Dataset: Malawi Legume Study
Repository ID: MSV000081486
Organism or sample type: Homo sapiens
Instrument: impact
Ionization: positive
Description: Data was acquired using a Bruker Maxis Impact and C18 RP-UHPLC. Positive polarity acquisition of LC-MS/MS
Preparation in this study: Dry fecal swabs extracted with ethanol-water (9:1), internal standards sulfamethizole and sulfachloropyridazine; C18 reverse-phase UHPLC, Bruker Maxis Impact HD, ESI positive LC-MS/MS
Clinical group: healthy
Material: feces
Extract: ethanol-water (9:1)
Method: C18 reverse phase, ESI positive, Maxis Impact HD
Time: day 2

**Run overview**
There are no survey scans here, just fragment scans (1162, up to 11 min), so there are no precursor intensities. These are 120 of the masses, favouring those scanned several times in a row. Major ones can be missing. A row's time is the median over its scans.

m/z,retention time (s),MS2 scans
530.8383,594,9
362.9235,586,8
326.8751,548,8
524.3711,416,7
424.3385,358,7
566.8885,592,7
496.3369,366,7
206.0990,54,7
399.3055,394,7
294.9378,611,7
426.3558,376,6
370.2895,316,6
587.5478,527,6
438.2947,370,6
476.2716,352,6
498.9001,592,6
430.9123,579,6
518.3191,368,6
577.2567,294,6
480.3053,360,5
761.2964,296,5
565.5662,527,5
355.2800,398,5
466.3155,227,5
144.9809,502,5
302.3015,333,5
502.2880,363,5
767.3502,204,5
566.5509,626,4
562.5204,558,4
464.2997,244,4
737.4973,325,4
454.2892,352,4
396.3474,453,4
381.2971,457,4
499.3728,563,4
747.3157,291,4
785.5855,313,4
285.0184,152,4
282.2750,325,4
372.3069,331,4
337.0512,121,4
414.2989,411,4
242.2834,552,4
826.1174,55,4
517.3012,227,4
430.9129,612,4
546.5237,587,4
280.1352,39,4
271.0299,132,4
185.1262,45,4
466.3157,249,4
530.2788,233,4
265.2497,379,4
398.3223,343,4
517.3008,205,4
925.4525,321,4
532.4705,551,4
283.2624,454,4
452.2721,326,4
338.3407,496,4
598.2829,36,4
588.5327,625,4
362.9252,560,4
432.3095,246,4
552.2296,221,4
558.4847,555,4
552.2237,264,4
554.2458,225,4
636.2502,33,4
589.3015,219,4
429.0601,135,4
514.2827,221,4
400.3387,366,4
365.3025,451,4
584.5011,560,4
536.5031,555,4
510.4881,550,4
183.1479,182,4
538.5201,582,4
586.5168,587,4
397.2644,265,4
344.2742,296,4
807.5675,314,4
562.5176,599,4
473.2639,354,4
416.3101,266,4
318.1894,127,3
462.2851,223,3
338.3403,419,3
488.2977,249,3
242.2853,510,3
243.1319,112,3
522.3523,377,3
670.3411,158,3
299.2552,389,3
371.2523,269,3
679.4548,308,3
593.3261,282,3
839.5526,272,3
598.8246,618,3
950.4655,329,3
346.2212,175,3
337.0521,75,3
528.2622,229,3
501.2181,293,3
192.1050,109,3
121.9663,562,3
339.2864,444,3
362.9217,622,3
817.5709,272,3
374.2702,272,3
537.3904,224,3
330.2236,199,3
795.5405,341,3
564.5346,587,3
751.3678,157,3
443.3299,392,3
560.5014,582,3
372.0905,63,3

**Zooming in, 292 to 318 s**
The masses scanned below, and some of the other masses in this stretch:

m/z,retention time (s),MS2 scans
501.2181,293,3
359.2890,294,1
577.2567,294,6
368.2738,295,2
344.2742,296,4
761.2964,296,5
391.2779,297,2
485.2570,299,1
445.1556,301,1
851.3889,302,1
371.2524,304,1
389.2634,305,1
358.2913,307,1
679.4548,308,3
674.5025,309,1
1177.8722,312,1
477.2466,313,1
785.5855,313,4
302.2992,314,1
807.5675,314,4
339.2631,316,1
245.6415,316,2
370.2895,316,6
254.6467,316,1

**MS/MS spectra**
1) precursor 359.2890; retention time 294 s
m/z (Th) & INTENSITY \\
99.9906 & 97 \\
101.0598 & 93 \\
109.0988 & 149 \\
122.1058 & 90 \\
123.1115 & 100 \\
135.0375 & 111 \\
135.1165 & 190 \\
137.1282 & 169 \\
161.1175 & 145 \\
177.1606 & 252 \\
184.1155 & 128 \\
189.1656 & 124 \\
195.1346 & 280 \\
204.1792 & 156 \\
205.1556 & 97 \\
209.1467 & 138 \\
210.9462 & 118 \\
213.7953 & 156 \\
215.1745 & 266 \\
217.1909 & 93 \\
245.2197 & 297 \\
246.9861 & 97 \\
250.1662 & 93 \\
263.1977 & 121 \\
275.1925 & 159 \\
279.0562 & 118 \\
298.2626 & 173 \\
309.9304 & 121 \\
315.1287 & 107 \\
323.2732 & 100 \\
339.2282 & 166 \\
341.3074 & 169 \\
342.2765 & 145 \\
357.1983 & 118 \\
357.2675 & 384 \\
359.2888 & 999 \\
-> Fragments with one fitting formula: 135.1165 C10H15+. No confident formula. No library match.

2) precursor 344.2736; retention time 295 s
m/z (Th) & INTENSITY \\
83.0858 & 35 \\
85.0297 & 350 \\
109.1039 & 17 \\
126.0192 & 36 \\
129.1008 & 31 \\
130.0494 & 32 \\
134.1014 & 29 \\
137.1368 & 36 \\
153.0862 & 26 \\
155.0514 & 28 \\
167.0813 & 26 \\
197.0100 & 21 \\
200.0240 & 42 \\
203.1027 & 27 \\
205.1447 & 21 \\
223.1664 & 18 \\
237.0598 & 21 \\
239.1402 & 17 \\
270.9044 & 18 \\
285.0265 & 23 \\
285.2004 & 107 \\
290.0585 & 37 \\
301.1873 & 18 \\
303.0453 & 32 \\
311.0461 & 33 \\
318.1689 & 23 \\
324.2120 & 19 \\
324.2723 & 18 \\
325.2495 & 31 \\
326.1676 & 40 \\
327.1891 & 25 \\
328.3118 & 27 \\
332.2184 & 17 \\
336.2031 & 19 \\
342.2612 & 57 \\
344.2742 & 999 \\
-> Mass differences fit C3H9N to 285.2004. Fragments with one fitting formula: 126.0192 C5H4NO3+, 85.0297 C4H5O2+, 83.0858 C6H11+. No confident formula. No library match.

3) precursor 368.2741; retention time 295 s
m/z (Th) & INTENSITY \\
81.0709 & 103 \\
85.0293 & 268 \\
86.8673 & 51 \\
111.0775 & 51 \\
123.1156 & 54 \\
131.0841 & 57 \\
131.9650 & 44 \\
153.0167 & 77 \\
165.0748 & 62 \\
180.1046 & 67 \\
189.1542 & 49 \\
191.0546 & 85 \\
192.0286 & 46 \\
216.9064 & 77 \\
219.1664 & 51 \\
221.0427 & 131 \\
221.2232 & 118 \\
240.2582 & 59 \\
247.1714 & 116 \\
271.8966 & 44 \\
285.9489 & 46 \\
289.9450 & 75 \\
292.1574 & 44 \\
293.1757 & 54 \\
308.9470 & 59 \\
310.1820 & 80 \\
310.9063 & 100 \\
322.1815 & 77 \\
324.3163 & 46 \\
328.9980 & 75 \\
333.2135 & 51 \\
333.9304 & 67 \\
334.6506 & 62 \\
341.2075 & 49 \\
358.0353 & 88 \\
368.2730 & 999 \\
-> Fragments with one fitting formula: 85.0293 C4H5O2+, 81.0709 C6H9+. No confident formula. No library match.

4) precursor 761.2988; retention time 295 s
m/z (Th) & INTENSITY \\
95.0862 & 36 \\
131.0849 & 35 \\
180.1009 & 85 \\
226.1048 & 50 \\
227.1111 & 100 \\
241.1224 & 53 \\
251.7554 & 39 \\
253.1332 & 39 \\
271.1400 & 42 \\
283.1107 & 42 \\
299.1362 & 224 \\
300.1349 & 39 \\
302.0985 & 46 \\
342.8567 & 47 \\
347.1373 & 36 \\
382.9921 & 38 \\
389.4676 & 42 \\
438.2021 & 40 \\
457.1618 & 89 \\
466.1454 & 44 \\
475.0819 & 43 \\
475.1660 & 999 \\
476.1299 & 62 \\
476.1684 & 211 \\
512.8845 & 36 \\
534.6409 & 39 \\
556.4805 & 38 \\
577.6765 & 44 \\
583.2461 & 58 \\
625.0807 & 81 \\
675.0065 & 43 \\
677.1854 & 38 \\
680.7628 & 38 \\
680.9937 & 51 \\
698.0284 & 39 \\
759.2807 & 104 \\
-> Ion formula probably C39H45N4O12+. A better scan would help confirm this. (p = 0.74).
Chance of each structure for C39H44N4O12 [M+H]+:
Bilirubin glucuronide, C=CC1=C(C)C(=Cc2[nH]c(Cc3[nH]c(C=C4NC(=O)C(C)=C4C=C)c(C)c3CCC(=O)O)c(CCC(=O)OC3OC(C(=O)O)C(O)C(O)C3O)c2C)NC1=O, p=0.15
mono(glucosyluronic acid)bilirubin, C=CC1=C(C)C(=Cc2[nH]c(Cc3[nH]c(C=C4NC(=O)C(C)=C4C=C)c(C)c3CCC(=O)OC3OC(C(=O)O)C(O)C(O)C3O)c(CCC(=O)O)c2C)NC1=O, p=0.09
C=CC1=C(C)C(=Cc2[nH]c(Cc3[nH]c(C=C4NC(=O)C(C)=C4C=C)c(C)c3CCC(=O)OC3C(O)C(O)OC(C(=O)O)C3O)c(CCC(=O)O)c2C)NC1=O, p=0.05
C=CC1=C(C)C(=Cc2[nH]c(Cc3[nH]c(C=C4NC(=O)C(C)=C4C=C)c(C)c3CCC(=O)O)c(CCC(=O)OC3C(O)OC(C(=O)O)C(O)C3O)c2C)NC1=O, p=0.04
C=CC1=C(C)C(=Cc2[nH]c(Cc3[nH]c(C=C4NC(=O)C(C)=C4C=C)c(C)c3CCC(=O)O)c(CCC(=O)OC3C(O)C(O)OC(C(=O)O)C3O)c2C)NC1=O, p=0.03
other, p=0.64
Annotated peaks:
476.1299 C21H22N3O10+
466.1454 C20H24N3O10+
438.2021 C24H28N3O5+
283.1107 C21H15O+
241.1224 C16H17O2+

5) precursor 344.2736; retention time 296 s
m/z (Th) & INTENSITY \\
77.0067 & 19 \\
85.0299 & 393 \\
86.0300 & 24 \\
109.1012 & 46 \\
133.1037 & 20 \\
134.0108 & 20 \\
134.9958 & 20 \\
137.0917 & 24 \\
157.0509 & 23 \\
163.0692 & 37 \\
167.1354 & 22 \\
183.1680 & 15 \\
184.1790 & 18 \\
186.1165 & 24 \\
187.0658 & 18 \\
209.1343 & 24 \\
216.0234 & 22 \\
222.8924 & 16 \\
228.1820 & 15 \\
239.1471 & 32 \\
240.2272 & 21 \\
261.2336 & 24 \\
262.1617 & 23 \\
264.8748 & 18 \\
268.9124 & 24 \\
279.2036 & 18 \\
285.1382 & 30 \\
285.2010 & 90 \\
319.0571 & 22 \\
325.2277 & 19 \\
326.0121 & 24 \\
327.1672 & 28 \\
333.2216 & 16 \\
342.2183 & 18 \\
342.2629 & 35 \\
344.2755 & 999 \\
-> Mass differences fit C3H9N to 285.2010. Fragments with one fitting formula: 109.1012 C8H13+. No confident formula. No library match.

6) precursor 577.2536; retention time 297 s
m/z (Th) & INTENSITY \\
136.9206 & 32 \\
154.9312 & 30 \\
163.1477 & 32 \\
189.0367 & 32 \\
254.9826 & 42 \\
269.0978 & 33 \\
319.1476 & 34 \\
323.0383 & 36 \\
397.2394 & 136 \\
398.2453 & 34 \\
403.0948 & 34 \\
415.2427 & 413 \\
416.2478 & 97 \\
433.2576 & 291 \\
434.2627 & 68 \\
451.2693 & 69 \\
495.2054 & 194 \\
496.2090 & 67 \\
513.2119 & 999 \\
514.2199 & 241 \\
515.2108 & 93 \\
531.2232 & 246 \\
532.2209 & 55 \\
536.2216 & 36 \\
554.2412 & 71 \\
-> Formula only (level 4): C33H34F2N2O5, [M+H]+.
Annotated peaks:
514.2199 C32H30F2NO3+ loss of CH5NO2

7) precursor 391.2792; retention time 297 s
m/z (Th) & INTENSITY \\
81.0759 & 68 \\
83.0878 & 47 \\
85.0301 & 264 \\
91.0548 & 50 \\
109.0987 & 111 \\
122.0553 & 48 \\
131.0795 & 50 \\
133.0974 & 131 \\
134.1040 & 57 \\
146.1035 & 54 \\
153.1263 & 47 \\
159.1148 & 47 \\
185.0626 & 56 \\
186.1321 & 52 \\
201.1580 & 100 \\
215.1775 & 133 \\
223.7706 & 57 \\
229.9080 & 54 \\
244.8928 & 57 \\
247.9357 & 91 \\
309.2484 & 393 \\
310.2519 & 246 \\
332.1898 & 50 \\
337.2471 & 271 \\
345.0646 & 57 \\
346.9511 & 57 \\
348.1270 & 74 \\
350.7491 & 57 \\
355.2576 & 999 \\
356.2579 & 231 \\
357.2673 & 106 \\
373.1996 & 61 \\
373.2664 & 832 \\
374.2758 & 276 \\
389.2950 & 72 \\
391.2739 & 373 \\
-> Mass differences fit H2O to 373.2664, 2 H2O to 355.2576, 3 H2O to 337.2471. Fragments with one fitting formula: 91.0548 C7H7+. No confident formula. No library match.

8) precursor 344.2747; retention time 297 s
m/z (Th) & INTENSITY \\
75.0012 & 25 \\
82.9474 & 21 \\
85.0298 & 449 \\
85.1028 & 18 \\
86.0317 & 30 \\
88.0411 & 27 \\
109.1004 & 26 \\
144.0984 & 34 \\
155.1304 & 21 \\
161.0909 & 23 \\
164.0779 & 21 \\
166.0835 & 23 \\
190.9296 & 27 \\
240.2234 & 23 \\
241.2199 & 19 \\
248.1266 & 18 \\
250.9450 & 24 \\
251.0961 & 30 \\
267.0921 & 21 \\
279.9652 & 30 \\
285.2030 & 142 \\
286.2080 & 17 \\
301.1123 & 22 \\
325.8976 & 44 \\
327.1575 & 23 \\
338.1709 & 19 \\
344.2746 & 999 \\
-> Mass differences fit C3H9N to 285.2030. No confident formula. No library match.

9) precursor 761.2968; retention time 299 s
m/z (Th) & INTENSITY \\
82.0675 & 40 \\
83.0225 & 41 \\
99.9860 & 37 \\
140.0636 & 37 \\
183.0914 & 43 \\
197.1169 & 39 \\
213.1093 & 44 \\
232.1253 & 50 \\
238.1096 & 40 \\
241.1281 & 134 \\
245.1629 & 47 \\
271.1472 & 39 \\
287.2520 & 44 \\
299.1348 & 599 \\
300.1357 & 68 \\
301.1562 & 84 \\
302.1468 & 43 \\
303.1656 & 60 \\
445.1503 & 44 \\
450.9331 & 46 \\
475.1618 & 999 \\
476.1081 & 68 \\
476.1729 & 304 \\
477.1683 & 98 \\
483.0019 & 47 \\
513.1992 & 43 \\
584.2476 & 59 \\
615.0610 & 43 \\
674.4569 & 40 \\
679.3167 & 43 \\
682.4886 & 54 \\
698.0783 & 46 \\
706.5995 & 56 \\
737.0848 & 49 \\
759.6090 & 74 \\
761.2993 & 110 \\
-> Ion C39H45N4O12+, likely [M+H]+ of C39H44N4O12; structure open. A better scan would help confirm this. (p = 0.71).
Chance of each structure for C39H44N4O12 [M+H]+:
Bilirubin glucuronide, C=CC1=C(C)C(=Cc2[nH]c(Cc3[nH]c(C=C4NC(=O)C(C)=C4C=C)c(C)c3CCC(=O)O)c(CCC(=O)OC3OC(C(=O)O)C(O)C(O)C3O)c2C)NC1=O, p=0.14
mono(glucosyluronic acid)bilirubin, C=CC1=C(C)C(=Cc2[nH]c(Cc3[nH]c(C=C4NC(=O)C(C)=C4C=C)c(C)c3CCC(=O)OC3OC(C(=O)O)C(O)C(O)C3O)c(CCC(=O)O)c2C)NC1=O, p=0.10
C=CC1=C(C)C(=Cc2[nH]c(Cc3[nH]c(C=C4NC(=O)C(C)=C4C=C)c(C)c3CCC(=O)O)c(CCC(=O)OC3C(O)OC(C(=O)O)C(O)C3O)c2C)NC1=O, p=0.04
C=CC1=C(C)C(=CC2=NC(Cc3[nH]c(C=C4NC(=O)C(C)=C4C=C)c(C)c3CCC(=O)OC3OC(C(=O)O)C(O)C(O)C3O)C(CCC(=O)O)=C2C)NC1=O, p=0.03
other, p=0.69
Annotated peaks:
761.2993 precursor
476.1081 C24H18N3O8+
303.1656 C12H23N4O5+
301.1562 C17H21N2O3+
213.1093 C6H17N2O6+
183.0914 C12H11N2+

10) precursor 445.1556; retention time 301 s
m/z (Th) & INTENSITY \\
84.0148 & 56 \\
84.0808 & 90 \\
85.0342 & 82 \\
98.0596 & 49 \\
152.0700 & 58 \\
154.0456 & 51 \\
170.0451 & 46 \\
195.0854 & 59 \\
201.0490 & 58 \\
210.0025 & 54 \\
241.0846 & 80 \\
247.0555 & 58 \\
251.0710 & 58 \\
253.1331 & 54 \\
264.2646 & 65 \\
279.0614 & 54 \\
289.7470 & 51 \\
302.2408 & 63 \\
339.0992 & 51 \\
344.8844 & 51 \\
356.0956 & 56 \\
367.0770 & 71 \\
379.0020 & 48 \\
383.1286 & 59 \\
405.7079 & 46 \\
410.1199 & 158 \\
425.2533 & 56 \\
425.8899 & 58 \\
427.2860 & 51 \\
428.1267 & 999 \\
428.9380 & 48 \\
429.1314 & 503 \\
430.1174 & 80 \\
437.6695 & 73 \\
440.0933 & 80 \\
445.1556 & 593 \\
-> Mass differences fit NH3 to 428.1267, H2O + NH3 to 410.1199. Fragments with one fitting formula: 84.0808 C5H10N+. No confident formula. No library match.

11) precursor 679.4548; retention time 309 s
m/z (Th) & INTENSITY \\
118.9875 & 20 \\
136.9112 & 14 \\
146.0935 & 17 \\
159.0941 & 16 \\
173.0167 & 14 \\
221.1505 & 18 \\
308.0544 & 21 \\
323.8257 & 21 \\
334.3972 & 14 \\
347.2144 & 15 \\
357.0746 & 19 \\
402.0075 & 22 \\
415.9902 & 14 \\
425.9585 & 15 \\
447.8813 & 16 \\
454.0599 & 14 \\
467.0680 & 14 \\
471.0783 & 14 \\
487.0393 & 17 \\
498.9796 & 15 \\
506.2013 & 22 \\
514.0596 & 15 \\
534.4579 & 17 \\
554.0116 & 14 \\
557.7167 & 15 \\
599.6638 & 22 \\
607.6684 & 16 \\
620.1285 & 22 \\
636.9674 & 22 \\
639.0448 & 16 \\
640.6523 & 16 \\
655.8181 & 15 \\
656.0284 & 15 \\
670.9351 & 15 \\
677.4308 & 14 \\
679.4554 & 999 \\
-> Ion formula probably C33H68NaO12+. This ion alone may not settle the call.

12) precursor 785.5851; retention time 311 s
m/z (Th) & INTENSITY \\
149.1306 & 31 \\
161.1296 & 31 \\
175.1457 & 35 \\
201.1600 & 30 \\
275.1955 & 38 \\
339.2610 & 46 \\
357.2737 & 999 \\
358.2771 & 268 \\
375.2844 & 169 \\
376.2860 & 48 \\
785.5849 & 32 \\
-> Ion formula probably C48H79O8+. The selected precursor is its M+2 isotope peak.

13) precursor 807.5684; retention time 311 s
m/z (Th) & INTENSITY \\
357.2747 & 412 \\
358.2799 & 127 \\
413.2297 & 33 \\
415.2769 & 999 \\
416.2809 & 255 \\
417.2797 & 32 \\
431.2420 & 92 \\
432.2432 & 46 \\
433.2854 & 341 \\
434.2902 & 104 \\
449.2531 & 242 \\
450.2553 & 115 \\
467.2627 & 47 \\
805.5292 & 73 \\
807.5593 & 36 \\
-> Ion formula C48H80NaO8+; adduct and structure open. A better scan would help confirm this.

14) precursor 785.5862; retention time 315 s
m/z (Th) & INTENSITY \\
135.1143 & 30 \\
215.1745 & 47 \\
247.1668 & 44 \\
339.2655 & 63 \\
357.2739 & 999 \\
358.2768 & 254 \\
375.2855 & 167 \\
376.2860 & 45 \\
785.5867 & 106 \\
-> Ion formula C48H81O8+; adduct and structure open. A better scan would help confirm this. Much of the strong signal is not assigned to this ion.

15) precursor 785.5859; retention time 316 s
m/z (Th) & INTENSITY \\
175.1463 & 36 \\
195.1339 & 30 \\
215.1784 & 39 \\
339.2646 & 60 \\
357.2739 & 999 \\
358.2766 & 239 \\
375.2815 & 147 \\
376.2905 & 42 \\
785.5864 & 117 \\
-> Ion formula probably C48H79O8+. The selected precursor is its M+2 isotope peak.

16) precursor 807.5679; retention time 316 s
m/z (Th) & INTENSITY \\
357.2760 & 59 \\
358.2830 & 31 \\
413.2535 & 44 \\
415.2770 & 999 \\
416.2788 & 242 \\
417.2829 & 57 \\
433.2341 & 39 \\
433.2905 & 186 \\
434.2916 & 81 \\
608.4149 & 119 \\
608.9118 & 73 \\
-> Ion formula C48H80NaO8+; adduct and structure open. Much of the strong signal is not assigned to this ion.

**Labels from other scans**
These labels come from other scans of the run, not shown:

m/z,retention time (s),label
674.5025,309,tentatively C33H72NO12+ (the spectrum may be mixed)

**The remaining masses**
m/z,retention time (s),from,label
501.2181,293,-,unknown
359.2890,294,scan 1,unknown
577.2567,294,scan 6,probably C33H34F2N2O5 [M+H]+
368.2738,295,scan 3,unknown
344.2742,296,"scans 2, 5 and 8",unknown
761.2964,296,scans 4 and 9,probably C39H44N4O12 [M+H]+
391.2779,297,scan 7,unknown
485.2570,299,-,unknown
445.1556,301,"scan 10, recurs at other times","unknown (perhaps background, or a peak's tail)"
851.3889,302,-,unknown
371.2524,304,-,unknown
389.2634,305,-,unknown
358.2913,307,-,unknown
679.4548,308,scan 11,tentatively C33H68NaO12+
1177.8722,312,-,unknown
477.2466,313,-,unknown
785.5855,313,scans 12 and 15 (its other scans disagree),perhaps an isotope peak of C48H79O8+
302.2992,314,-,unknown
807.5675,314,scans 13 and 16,probably C48H80NaO8+
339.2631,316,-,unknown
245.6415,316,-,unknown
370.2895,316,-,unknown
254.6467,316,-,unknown